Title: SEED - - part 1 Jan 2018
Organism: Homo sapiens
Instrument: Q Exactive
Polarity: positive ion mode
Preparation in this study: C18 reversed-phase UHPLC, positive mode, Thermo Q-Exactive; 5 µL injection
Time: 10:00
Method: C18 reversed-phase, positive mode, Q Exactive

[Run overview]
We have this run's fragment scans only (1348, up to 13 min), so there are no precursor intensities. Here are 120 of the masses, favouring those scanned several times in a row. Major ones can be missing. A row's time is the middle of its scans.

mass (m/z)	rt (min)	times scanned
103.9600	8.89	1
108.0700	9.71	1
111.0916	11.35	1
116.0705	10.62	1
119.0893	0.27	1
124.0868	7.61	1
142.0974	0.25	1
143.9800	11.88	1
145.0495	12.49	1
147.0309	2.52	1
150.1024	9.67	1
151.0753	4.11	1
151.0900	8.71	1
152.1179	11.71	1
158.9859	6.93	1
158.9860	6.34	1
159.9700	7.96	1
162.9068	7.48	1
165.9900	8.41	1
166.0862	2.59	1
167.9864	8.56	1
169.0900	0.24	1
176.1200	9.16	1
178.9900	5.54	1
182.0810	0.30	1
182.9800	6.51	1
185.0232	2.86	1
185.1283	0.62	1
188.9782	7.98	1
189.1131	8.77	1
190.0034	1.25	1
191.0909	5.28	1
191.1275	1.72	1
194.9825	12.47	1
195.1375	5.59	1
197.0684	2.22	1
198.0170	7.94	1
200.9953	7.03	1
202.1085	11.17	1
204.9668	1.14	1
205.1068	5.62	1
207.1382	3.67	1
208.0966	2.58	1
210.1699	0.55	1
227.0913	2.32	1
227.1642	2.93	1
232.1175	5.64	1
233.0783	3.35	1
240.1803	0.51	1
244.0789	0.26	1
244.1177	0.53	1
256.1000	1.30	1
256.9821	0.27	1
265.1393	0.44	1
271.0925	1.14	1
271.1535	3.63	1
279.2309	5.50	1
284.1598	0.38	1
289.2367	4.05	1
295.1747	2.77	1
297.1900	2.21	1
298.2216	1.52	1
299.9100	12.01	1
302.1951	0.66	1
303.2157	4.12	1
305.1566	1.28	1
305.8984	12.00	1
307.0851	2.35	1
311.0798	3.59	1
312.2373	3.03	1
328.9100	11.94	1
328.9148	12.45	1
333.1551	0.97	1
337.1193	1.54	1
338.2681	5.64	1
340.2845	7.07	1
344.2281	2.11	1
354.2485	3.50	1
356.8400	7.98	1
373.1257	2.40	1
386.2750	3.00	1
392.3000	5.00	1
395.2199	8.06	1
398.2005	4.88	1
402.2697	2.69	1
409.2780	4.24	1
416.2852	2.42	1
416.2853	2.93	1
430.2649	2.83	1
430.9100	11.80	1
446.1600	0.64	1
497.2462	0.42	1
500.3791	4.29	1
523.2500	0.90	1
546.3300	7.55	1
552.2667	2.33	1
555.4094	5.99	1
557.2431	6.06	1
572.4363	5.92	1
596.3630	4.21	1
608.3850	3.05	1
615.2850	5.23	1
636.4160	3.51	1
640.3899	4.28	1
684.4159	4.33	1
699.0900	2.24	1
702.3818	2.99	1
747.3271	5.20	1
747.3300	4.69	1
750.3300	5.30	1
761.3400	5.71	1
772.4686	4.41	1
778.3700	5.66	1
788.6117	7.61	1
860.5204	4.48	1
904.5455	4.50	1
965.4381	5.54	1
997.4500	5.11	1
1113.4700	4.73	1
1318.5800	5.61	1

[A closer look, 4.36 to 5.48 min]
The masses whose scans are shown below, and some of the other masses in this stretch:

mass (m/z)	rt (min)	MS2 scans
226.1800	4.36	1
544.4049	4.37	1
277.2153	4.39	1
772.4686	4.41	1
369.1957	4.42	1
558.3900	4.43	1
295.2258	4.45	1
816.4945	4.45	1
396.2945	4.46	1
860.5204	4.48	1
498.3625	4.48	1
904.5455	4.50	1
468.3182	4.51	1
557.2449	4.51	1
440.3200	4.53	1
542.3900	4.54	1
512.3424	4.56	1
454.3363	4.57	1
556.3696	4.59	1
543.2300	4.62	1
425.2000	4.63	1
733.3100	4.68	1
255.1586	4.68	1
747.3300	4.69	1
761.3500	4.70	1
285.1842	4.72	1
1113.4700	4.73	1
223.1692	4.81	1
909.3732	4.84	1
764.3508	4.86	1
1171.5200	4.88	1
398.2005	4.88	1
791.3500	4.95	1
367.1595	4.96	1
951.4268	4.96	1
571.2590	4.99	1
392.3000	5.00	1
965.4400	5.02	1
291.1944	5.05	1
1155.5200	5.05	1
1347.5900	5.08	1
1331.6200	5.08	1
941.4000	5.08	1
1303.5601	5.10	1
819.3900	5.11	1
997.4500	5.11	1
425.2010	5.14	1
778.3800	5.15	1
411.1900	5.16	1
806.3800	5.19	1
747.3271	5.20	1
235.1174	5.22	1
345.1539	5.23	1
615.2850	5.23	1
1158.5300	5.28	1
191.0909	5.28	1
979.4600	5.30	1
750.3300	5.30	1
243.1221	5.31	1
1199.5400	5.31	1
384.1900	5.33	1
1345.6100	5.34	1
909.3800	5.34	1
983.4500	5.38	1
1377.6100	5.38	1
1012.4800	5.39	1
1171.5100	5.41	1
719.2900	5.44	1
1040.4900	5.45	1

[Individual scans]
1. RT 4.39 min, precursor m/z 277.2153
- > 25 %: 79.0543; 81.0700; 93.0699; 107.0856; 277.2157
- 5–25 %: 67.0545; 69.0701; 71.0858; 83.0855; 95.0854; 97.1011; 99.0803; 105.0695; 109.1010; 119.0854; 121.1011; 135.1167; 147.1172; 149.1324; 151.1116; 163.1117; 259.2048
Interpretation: Composition C18H29O2+; not identified further.
Peak assignments:
  67.0545 C5H7+
  69.0701 C5H9+
  71.0858 C5H11+
  79.0543 C6H7+ (loss of C12H22O2)
  81.0700 C6H9+ (loss of C12H20O2)
  83.0855 C6H11+ (loss of C12H18O2)
  93.0699 C7H9+ (loss of C11H20O2)
  95.0854 C7H11+ (loss of C11H18O2)
  97.1011 C7H13+ (loss of C11H16O2)
  99.0803 C6H11O+ (loss of C12H18O)
  105.0695 C8H9+ (loss of C10H20O2)
  107.0856 C8H11+ (loss of C10H18O2)
  109.1010 C8H13+ (loss of C10H16O2)
  119.0854 C9H11+ (loss of C9H18O2)
  121.1011 C9H13+ (loss of C9H16O2)
  135.1167 C10H15+ (loss of C8H14O2)
  147.1172 C11H15+ (loss of C7H14O2)
  149.1324 C11H17+ (loss of C7H12O2)
  151.1116 C10H15O+ (loss of C8H14O)
  163.1117 C11H15O+ (loss of C7H14O)
  259.2048 C18H27O+ (loss of H2O)
  277.2157 C18H29O2+ precursor

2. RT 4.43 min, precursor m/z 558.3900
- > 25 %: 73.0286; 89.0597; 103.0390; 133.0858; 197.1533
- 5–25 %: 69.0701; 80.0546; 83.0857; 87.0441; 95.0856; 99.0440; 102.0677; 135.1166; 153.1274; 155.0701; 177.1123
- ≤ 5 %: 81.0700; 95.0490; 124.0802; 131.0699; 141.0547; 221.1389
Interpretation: Fragments with one fitting formula: 153.1274 C10H17O+, 135.1166 C10H15+, 133.0858 C6H13O3+, 103.0390 C4H7O3+, 99.0440 C5H7O2+, 95.0856 C7H11+, 89.0597 C4H9O2+, 87.0441 C4H7O2+, 83.0857 C6H11+, 73.0286 C3H5O2+, 69.0701 C5H9+. Possible markers: 133.0858 (polyethylene glycol unit), 89.0597 (polyethylene glycol unit). Formula candidates: C30H57NO6P+ 0.36. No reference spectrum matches.

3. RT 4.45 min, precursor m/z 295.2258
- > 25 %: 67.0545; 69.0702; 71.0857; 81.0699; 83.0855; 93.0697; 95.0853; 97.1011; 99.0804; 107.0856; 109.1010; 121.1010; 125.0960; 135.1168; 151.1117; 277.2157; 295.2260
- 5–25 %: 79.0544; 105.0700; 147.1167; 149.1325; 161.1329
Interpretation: Composition C18H31O3+; not identified further.
Peak assignments:
  67.0545 C5H7+
  69.0702 C5H9+
  71.0857 C5H11+
  79.0544 C6H7+
  81.0699 C6H9+
  83.0855 C6H11+
  93.0697 C7H9+
  95.0853 C7H11+
  97.1011 C7H13+ (loss of C11H18O3)
  99.0804 C6H11O+ (loss of C12H20O2)
  105.0700 C8H9+ (loss of C10H22O3)
  107.0856 C8H11+ (loss of C10H20O3)
  109.1010 C8H13+ (loss of C10H18O3)
  121.1010 C9H13+ (loss of C9H18O3)
  125.0960 C8H13O+ (loss of C10H18O2)
  135.1168 C10H15+ (loss of C8H16O3)
  147.1167 C11H15+ (loss of C7H16O3)
  149.1325 C11H17+ (loss of C7H14O3)
  151.1117 C10H15O+ (loss of C8H16O2)
  161.1329 C12H17+ (loss of C6H14O3)
  277.2157 C18H29O2+ (loss of H2O)
  295.2260 C18H31O3+ precursor

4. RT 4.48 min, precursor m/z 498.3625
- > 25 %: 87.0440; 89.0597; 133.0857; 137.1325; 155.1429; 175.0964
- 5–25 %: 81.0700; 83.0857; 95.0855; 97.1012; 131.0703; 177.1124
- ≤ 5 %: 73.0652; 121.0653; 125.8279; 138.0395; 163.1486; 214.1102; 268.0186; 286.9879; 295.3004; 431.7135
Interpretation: Formula candidates: C24H52NO9+ 0.59. The first would be C24H48O9 as [M+NH4]+. If C24H52NO9+: assigned product ions: 177.1124 C8H17O4+, 175.0964 C8H15O4+, 155.1429 C10H19O+, 137.1325 C10H17+, 133.0857 C6H13O3+, 131.0703 C6H11O3+, 97.1012 C7H13+, 95.0855 C7H11+, 89.0597 C4H9O2+, 87.0440 C4H7O2+, 83.0857 C6H11+, 81.0700 C6H9+. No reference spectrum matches.

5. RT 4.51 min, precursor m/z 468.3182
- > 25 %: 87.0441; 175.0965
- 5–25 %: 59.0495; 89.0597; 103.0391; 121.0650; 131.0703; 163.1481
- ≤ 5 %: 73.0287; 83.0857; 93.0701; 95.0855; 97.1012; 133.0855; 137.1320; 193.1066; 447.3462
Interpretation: Fragments with one fitting formula: 163.1481 C12H19+, 131.0703 C6H11O3+, 121.0650 C8H9O+, 103.0391 C4H7O3+, 89.0597 C4H9O2+, 87.0441 C4H7O2+, 59.0495 C3H7O+. Formula: undetermined. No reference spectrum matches.

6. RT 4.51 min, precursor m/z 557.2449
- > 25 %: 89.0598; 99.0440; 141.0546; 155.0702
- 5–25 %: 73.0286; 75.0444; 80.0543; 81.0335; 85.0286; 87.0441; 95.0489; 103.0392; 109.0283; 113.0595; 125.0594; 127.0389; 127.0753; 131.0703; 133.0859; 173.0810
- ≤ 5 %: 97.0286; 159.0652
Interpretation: Composition C23H41O15+; not identified further.
Peak assignments:
  73.0286 C3H5O2+
  75.0444 C3H7O2+
  81.0335 C5H5O+
  85.0286 C4H5O2+
  87.0441 C4H7O2+
  89.0598 C4H9O2+
  95.0489 C6H7O+
  97.0286 C5H5O2+
  99.0440 C5H7O2+
  103.0392 C4H7O3+
  109.0283 C6H5O2+
  113.0595 C6H9O2+
  125.0594 C7H9O2+
  127.0389 C6H7O3+
  127.0753 C7H11O2+
  131.0703 C6H11O3+
  133.0859 C6H13O3+
  141.0546 C7H9O3+
  155.0702 C8H11O3+
  159.0652 C7H11O4+
  173.0810 C8H13O4+

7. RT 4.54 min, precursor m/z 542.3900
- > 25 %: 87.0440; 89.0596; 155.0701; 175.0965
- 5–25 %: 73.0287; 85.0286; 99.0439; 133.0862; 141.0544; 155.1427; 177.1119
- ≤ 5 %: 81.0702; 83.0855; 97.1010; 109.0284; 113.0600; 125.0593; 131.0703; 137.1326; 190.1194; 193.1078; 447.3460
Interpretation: Best ion formula, uncertain: C26H56NO10+.
Peak assignments:
  73.0287 C3H5O2+
  81.0702 C6H9+
  85.0286 C4H5O2+
  87.0440 C4H7O2+
  89.0596 C4H9O2+
  99.0439 C5H7O2+
  109.0284 C6H5O2+
  125.0593 C7H9O2+
  133.0862 C6H13O3+
  141.0544 C7H9O3+
  155.0701 C8H11O3+
  155.1427 C10H19O+
  175.0965 C8H15O4+
  177.1119 C8H17O4+

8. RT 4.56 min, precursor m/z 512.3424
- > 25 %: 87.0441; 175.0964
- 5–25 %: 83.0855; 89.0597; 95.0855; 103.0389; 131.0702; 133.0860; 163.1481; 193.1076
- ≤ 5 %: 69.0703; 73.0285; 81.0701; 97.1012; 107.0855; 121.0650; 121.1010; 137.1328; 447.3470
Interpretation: Best ion formula, uncertain: C24H50NO10+.
Peak assignments:
  81.0701 C6H9+
  83.0855 C6H11+
  87.0441 C4H7O2+
  89.0597 C4H9O2+
  95.0855 C7H11+
  103.0389 C4H7O3+
  107.0855 C8H11+
  121.0650 C8H9O+
  131.0702 C6H11O3+
  133.0860 C6H13O3+
  163.1481 C12H19+
  175.0964 C8H15O4+
  193.1076 C8H17O5+

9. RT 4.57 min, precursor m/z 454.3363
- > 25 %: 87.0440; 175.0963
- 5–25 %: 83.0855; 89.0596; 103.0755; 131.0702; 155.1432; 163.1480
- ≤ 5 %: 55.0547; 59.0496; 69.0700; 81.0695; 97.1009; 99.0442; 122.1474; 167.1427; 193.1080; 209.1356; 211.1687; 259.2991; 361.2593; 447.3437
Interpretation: Formula candidates: C22H48NO8+ 0.54. The first would be C22H44O8 as [M+NH4]+. If C22H48NO8+: assigned ions: 361.2593 C19H37O6+, 175.0963 C8H15O4+, 163.1480 C12H19+, 155.1432 C10H19O+, 131.0702 C6H11O3+, 103.0755 C5H11O2+, 89.0596 C4H9O2+, 87.0440 C4H7O2+, 83.0855 C6H11+, 59.0496 C3H7O+. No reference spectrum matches.

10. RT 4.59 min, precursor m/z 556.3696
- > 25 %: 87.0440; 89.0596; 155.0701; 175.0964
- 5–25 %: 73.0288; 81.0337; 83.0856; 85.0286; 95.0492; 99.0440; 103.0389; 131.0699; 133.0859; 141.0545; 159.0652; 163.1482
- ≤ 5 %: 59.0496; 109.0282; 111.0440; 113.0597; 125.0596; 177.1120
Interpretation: Best ion formula, uncertain: C26H54NO11+.
Peak assignments:
  59.0496 C3H7O+
  73.0288 C3H5O2+
  81.0337 C5H5O+
  83.0856 C6H11+
  85.0286 C4H5O2+
  87.0440 C4H7O2+
  89.0596 C4H9O2+
  95.0492 C6H7O+
  99.0440 C5H7O2+
  103.0389 C4H7O3+
  109.0282 C6H5O2+
  111.0440 C6H7O2+
  113.0597 C6H9O2+
  125.0596 C7H9O2+
  131.0699 C6H11O3+
  133.0859 C6H13O3+
  141.0545 C7H9O3+
  155.0701 C8H11O3+
  159.0652 C7H11O4+
  163.1482 C12H19+
  175.0964 C8H15O4+
  177.1120 C8H17O4+
Possible structures (probability):
  CCCCCCCCCCCCCCOC1OC(CO)C(OC2OC(CO)C(O)C(O)C2O)C(O)C1O as [M+NH4]+, p=0.21
  CC(C)(C)OC(=O)CCCOCCOCCOCCOCCOCCOCCOCCOCCOCCN as [M+H]+, p=0.05
  other, p=0.74

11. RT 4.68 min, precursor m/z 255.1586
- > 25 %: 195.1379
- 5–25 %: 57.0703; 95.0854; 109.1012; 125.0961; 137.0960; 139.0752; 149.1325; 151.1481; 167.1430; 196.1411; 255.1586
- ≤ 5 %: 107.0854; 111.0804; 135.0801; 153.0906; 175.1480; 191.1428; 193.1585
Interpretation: Composition C14H23O4+; not identified further.
Peak assignments:
  57.0703 C4H9+ (loss of C10H14O4)
  95.0854 C7H11+ (loss of C7H12O4)
  109.1012 C8H13+ (loss of C6H10O4)
  125.0961 C8H13O+ (loss of C6H10O3)
  137.0960 C9H13O+ (loss of C5H10O3)
  139.0752 C8H11O2+ (loss of C6H12O2)
  149.1325 C11H17+ (loss of C3H6O4)
  151.1481 C11H19+ (loss of C3H4O4)
  167.1430 C11H19O+ (loss of C3H4O3)
  191.1428 C13H19O+ (loss of CH2O2 + H2O)
  193.1585 C13H21O+ (loss of CH2O3)
  195.1379 C12H19O2+ (loss of C2H4O2)
  255.1586 C14H23O4+ precursor

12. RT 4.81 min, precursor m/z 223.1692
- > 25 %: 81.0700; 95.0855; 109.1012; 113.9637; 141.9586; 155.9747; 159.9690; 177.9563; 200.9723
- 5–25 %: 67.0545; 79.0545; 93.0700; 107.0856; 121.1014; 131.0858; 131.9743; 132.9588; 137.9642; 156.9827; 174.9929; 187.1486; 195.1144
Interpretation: Composition C14H23O2+; not identified further. This scan alone may not settle the call. Some main peaks are unassigned, so the spectrum may be mixed.

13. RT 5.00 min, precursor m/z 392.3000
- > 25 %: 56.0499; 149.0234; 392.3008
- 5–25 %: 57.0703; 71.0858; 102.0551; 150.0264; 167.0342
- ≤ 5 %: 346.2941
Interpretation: Best ion formula, uncertain: C20H42NO6+. Another ion of the same compound would help confirm this.

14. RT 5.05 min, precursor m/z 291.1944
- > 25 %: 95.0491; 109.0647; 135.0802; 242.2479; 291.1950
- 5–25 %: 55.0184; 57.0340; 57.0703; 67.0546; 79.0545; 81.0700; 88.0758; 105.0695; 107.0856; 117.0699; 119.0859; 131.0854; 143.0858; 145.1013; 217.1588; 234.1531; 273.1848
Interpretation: C18H27O3+; most likely C18H26O3 as [M+H]+. No structure assigned.
Peak assignments:
  55.0184 C3H3O+
  57.0340 C3H5O+
  57.0703 C4H9+
  67.0546 C5H7+
  79.0545 C6H7+
  81.0700 C6H9+
  95.0491 C6H7O+ (loss of C12H20O2)
  105.0695 C8H9+ (loss of C10H18O3)
  107.0856 C8H11+ (loss of C10H16O3)
  109.0647 C7H9O+ (loss of C11H18O2)
  117.0699 C9H9+ (loss of C9H18O3)
  119.0859 C9H11+ (loss of C9H16O3)
  131.0854 C10H11+ (loss of C8H16O3)
  135.0802 C9H11O+ (loss of C9H16O2)
  143.0858 C11H11+ (loss of C7H16O3)
  145.1013 C11H13+ (loss of C7H14O3)
  217.1588 C15H21O+ (loss of C3H6O2)
  273.1848 C18H25O2+ (loss of H2O)
  291.1950 C18H27O3+ precursor
Possible structures for C18H26O3 [M+H]+ (probability):
  CCC(=O)OC1c2c(C)coc2CC2CCCC(C)C21C, p=0.07
  CCC(=O)OC1CCC2Cc3occ(C)c3CC2(C)C1C (in silico), p=0.03
  other, p=0.90

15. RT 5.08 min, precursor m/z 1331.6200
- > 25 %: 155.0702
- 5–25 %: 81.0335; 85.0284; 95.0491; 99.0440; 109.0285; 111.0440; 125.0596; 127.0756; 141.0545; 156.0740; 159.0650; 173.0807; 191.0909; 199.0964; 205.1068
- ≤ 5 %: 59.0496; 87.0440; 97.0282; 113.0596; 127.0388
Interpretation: Fragments with one fitting formula: 155.0702 C8H11O3+, 141.0545 C7H9O3+, 127.0756 C7H11O2+, 125.0596 C7H9O2+, 111.0440 C6H7O2+, 109.0285 C6H5O2+, 99.0440 C5H7O2+, 95.0491 C6H7O+, 85.0284 C4H5O2+, 81.0335 C5H5O+. Formula: undetermined. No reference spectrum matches.

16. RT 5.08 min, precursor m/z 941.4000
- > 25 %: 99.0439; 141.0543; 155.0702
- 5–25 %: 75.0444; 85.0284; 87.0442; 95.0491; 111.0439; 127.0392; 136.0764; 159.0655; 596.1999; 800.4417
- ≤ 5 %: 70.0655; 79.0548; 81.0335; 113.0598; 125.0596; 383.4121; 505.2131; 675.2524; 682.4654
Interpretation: Fragments with one fitting formula: 155.0702 C8H11O3+, 136.0764 C8H10NO+, 127.0392 C6H7O3+, 95.0491 C6H7O+, 87.0442 C4H7O2+, 85.0284 C4H5O2+, 75.0444 C3H7O2+. Formula: undetermined. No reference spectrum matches.

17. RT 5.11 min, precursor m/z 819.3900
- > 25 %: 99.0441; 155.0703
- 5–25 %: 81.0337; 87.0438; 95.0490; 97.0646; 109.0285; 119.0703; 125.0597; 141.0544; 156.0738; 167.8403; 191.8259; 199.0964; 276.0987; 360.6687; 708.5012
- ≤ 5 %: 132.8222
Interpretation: Fragments with one fitting formula: 155.0703 C8H11O3+, 125.0597 C7H9O2+, 119.0703 C5H11O3+, 109.0285 C6H5O2+, 99.0441 C5H7O2+, 87.0438 C4H7O2+, 81.0337 C5H5O+. Formula: undetermined. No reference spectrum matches.

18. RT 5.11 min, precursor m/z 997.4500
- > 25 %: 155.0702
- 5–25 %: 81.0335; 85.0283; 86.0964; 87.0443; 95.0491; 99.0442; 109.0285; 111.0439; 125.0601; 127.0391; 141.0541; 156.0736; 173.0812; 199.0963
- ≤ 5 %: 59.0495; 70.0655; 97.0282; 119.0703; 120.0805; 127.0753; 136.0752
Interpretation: Fragments with one fitting formula: 155.0702 C8H11O3+, 127.0391 C6H7O3+, 125.0601 C7H9O2+, 111.0439 C6H7O2+, 109.0285 C6H5O2+, 99.0442 C5H7O2+, 95.0491 C6H7O+, 87.0443 C4H7O2+, 86.0964 C5H12N+, 85.0283 C4H5O2+, 81.0335 C5H5O+. Formula: undetermined. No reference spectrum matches.

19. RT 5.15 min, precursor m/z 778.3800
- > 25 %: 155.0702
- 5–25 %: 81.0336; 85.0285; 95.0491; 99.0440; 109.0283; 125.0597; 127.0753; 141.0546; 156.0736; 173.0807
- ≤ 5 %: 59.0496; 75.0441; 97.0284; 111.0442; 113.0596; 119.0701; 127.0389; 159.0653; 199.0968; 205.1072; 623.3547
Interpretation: Fragments with one fitting formula: 155.0702 C8H11O3+, 141.0546 C7H9O3+, 127.0753 C7H11O2+, 125.0597 C7H9O2+, 99.0440 C5H7O2+, 95.0491 C6H7O+, 85.0285 C4H5O2+, 81.0336 C5H5O+. Formula: undetermined. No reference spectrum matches.

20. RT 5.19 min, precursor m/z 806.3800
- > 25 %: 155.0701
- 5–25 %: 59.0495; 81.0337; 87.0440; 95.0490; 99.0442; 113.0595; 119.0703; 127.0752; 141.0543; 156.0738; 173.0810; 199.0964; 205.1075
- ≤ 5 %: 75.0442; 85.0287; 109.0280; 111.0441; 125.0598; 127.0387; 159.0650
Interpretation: Fragments with one fitting formula: 155.0701 C8H11O3+, 119.0703 C5H11O3+, 99.0442 C5H7O2+, 95.0490 C6H7O+, 87.0440 C4H7O2+, 81.0337 C5H5O+, 59.0495 C3H7O+. Formula: undetermined. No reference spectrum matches.

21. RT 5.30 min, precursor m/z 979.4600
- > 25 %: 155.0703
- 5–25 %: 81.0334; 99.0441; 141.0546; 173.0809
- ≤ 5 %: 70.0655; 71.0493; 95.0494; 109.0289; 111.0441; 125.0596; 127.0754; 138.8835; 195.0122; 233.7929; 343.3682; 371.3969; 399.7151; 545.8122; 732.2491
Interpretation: Fragments with one fitting formula: 155.0703 C8H11O3+, 141.0546 C7H9O3+, 99.0441 C5H7O2+, 81.0334 C5H5O+. Formula: undetermined. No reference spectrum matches.

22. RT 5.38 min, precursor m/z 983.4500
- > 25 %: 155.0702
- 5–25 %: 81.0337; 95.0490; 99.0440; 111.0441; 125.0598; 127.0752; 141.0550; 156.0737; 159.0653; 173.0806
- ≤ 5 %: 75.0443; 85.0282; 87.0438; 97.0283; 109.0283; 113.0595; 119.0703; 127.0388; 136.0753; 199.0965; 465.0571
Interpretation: Fragments with one fitting formula: 155.0702 C8H11O3+, 141.0550 C7H9O3+, 127.0752 C7H11O2+, 125.0598 C7H9O2+, 111.0441 C6H7O2+, 99.0440 C5H7O2+, 95.0490 C6H7O+, 81.0337 C5H5O+. Formula: undetermined. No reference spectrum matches.

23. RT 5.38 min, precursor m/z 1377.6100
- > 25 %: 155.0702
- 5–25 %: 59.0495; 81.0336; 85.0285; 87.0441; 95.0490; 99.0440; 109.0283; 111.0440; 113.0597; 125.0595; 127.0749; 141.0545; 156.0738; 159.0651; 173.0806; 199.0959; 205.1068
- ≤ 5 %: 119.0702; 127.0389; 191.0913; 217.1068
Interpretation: Fragments with one fitting formula: 155.0702 C8H11O3+, 113.0597 C6H9O2+, 111.0440 C6H7O2+, 109.0283 C6H5O2+, 99.0440 C5H7O2+, 87.0441 C4H7O2+, 85.0285 C4H5O2+, 81.0336 C5H5O+, 59.0495 C3H7O+. Formula: undetermined. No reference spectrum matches.

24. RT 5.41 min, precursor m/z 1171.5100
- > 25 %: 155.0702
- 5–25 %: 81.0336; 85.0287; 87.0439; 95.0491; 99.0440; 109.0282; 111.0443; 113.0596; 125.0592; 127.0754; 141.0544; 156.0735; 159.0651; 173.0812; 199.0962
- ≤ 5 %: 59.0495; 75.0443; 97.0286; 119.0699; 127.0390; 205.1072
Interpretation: Fragments with one fitting formula: 155.0702 C8H11O3+, 127.0754 C7H11O2+, 113.0596 C6H9O2+, 111.0443 C6H7O2+, 99.0440 C5H7O2+, 95.0491 C6H7O+, 87.0439 C4H7O2+, 85.0287 C4H5O2+, 81.0336 C5H5O+. Formula: undetermined. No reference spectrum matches.

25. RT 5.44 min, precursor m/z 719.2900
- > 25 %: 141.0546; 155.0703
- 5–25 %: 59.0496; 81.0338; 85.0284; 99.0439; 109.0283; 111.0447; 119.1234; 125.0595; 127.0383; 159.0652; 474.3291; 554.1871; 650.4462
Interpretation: Fragments with one fitting formula: 155.0703 C8H11O3+, 141.0546 C7H9O3+, 111.0447 C6H7O2+, 109.0283 C6H5O2+, 99.0439 C5H7O2+, 85.0284 C4H5O2+, 81.0338 C5H5O+, 59.0496 C3H7O+. Formula: undetermined. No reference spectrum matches.

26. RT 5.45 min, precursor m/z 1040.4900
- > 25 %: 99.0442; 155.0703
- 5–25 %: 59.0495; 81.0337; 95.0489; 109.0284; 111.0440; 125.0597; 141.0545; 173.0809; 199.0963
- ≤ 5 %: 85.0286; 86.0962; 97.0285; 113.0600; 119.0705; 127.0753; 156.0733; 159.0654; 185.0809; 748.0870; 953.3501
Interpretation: Fragments with one fitting formula: 155.0703 C8H11O3+, 141.0545 C7H9O3+, 125.0597 C7H9O2+, 111.0440 C6H7O2+, 109.0284 C6H5O2+, 99.0442 C5H7O2+, 81.0337 C5H5O+, 59.0495 C3H7O+. Formula: undetermined. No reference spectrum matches.

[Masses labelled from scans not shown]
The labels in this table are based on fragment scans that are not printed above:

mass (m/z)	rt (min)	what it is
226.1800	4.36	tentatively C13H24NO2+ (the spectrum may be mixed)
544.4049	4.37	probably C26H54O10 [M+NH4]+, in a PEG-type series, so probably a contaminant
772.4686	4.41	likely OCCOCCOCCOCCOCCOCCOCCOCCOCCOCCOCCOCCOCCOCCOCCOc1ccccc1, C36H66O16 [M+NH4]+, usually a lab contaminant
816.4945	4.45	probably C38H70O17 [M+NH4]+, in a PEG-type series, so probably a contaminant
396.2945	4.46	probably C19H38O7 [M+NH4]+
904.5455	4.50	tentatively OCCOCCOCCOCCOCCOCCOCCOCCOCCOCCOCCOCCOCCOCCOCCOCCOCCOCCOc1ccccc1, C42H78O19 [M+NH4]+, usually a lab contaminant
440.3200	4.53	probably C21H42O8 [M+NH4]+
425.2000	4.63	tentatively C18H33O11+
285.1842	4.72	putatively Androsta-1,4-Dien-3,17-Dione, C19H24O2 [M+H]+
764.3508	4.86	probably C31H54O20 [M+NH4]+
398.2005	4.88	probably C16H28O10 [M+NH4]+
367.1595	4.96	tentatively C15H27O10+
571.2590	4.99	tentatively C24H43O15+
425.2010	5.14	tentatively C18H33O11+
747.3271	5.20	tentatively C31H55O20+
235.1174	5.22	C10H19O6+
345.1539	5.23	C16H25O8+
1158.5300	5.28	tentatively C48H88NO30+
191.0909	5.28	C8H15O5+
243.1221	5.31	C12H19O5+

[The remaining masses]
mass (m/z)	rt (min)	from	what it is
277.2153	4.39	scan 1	C18H29O2+
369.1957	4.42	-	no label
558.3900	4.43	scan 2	no label
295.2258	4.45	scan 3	C18H31O3+
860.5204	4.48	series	probably a PEG-type polymer or detergent, one of a series with steps of C2H4O
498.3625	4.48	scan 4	no label
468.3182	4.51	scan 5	no label
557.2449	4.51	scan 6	C23H41O15+
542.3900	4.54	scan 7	tentatively C26H56NO10+
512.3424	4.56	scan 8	tentatively C24H50NO10+
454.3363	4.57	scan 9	no label
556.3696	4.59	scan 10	tentatively C26H54NO11+
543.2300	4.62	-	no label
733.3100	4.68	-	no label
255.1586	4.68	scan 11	C14H23O4+
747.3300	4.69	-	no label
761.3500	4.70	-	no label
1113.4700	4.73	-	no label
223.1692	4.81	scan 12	probably C14H23O2+ (the spectrum may be mixed)
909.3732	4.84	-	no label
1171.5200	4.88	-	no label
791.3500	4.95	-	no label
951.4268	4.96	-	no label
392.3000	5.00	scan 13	tentatively C20H42NO6+
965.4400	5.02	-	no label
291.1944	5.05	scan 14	probably C18H26O3 [M+H]+
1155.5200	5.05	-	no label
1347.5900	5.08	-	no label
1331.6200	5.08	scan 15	no label
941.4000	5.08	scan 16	no label
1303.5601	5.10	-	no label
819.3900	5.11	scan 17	no label
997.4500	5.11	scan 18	no label
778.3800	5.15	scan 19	no label
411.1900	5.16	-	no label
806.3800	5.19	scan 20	no label
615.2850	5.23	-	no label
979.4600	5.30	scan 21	no label
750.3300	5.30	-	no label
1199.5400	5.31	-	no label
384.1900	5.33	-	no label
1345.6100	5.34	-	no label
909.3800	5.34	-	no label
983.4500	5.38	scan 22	no label
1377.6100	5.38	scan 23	no label
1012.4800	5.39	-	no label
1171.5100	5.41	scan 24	no label
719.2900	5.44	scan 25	no label
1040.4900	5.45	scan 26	no label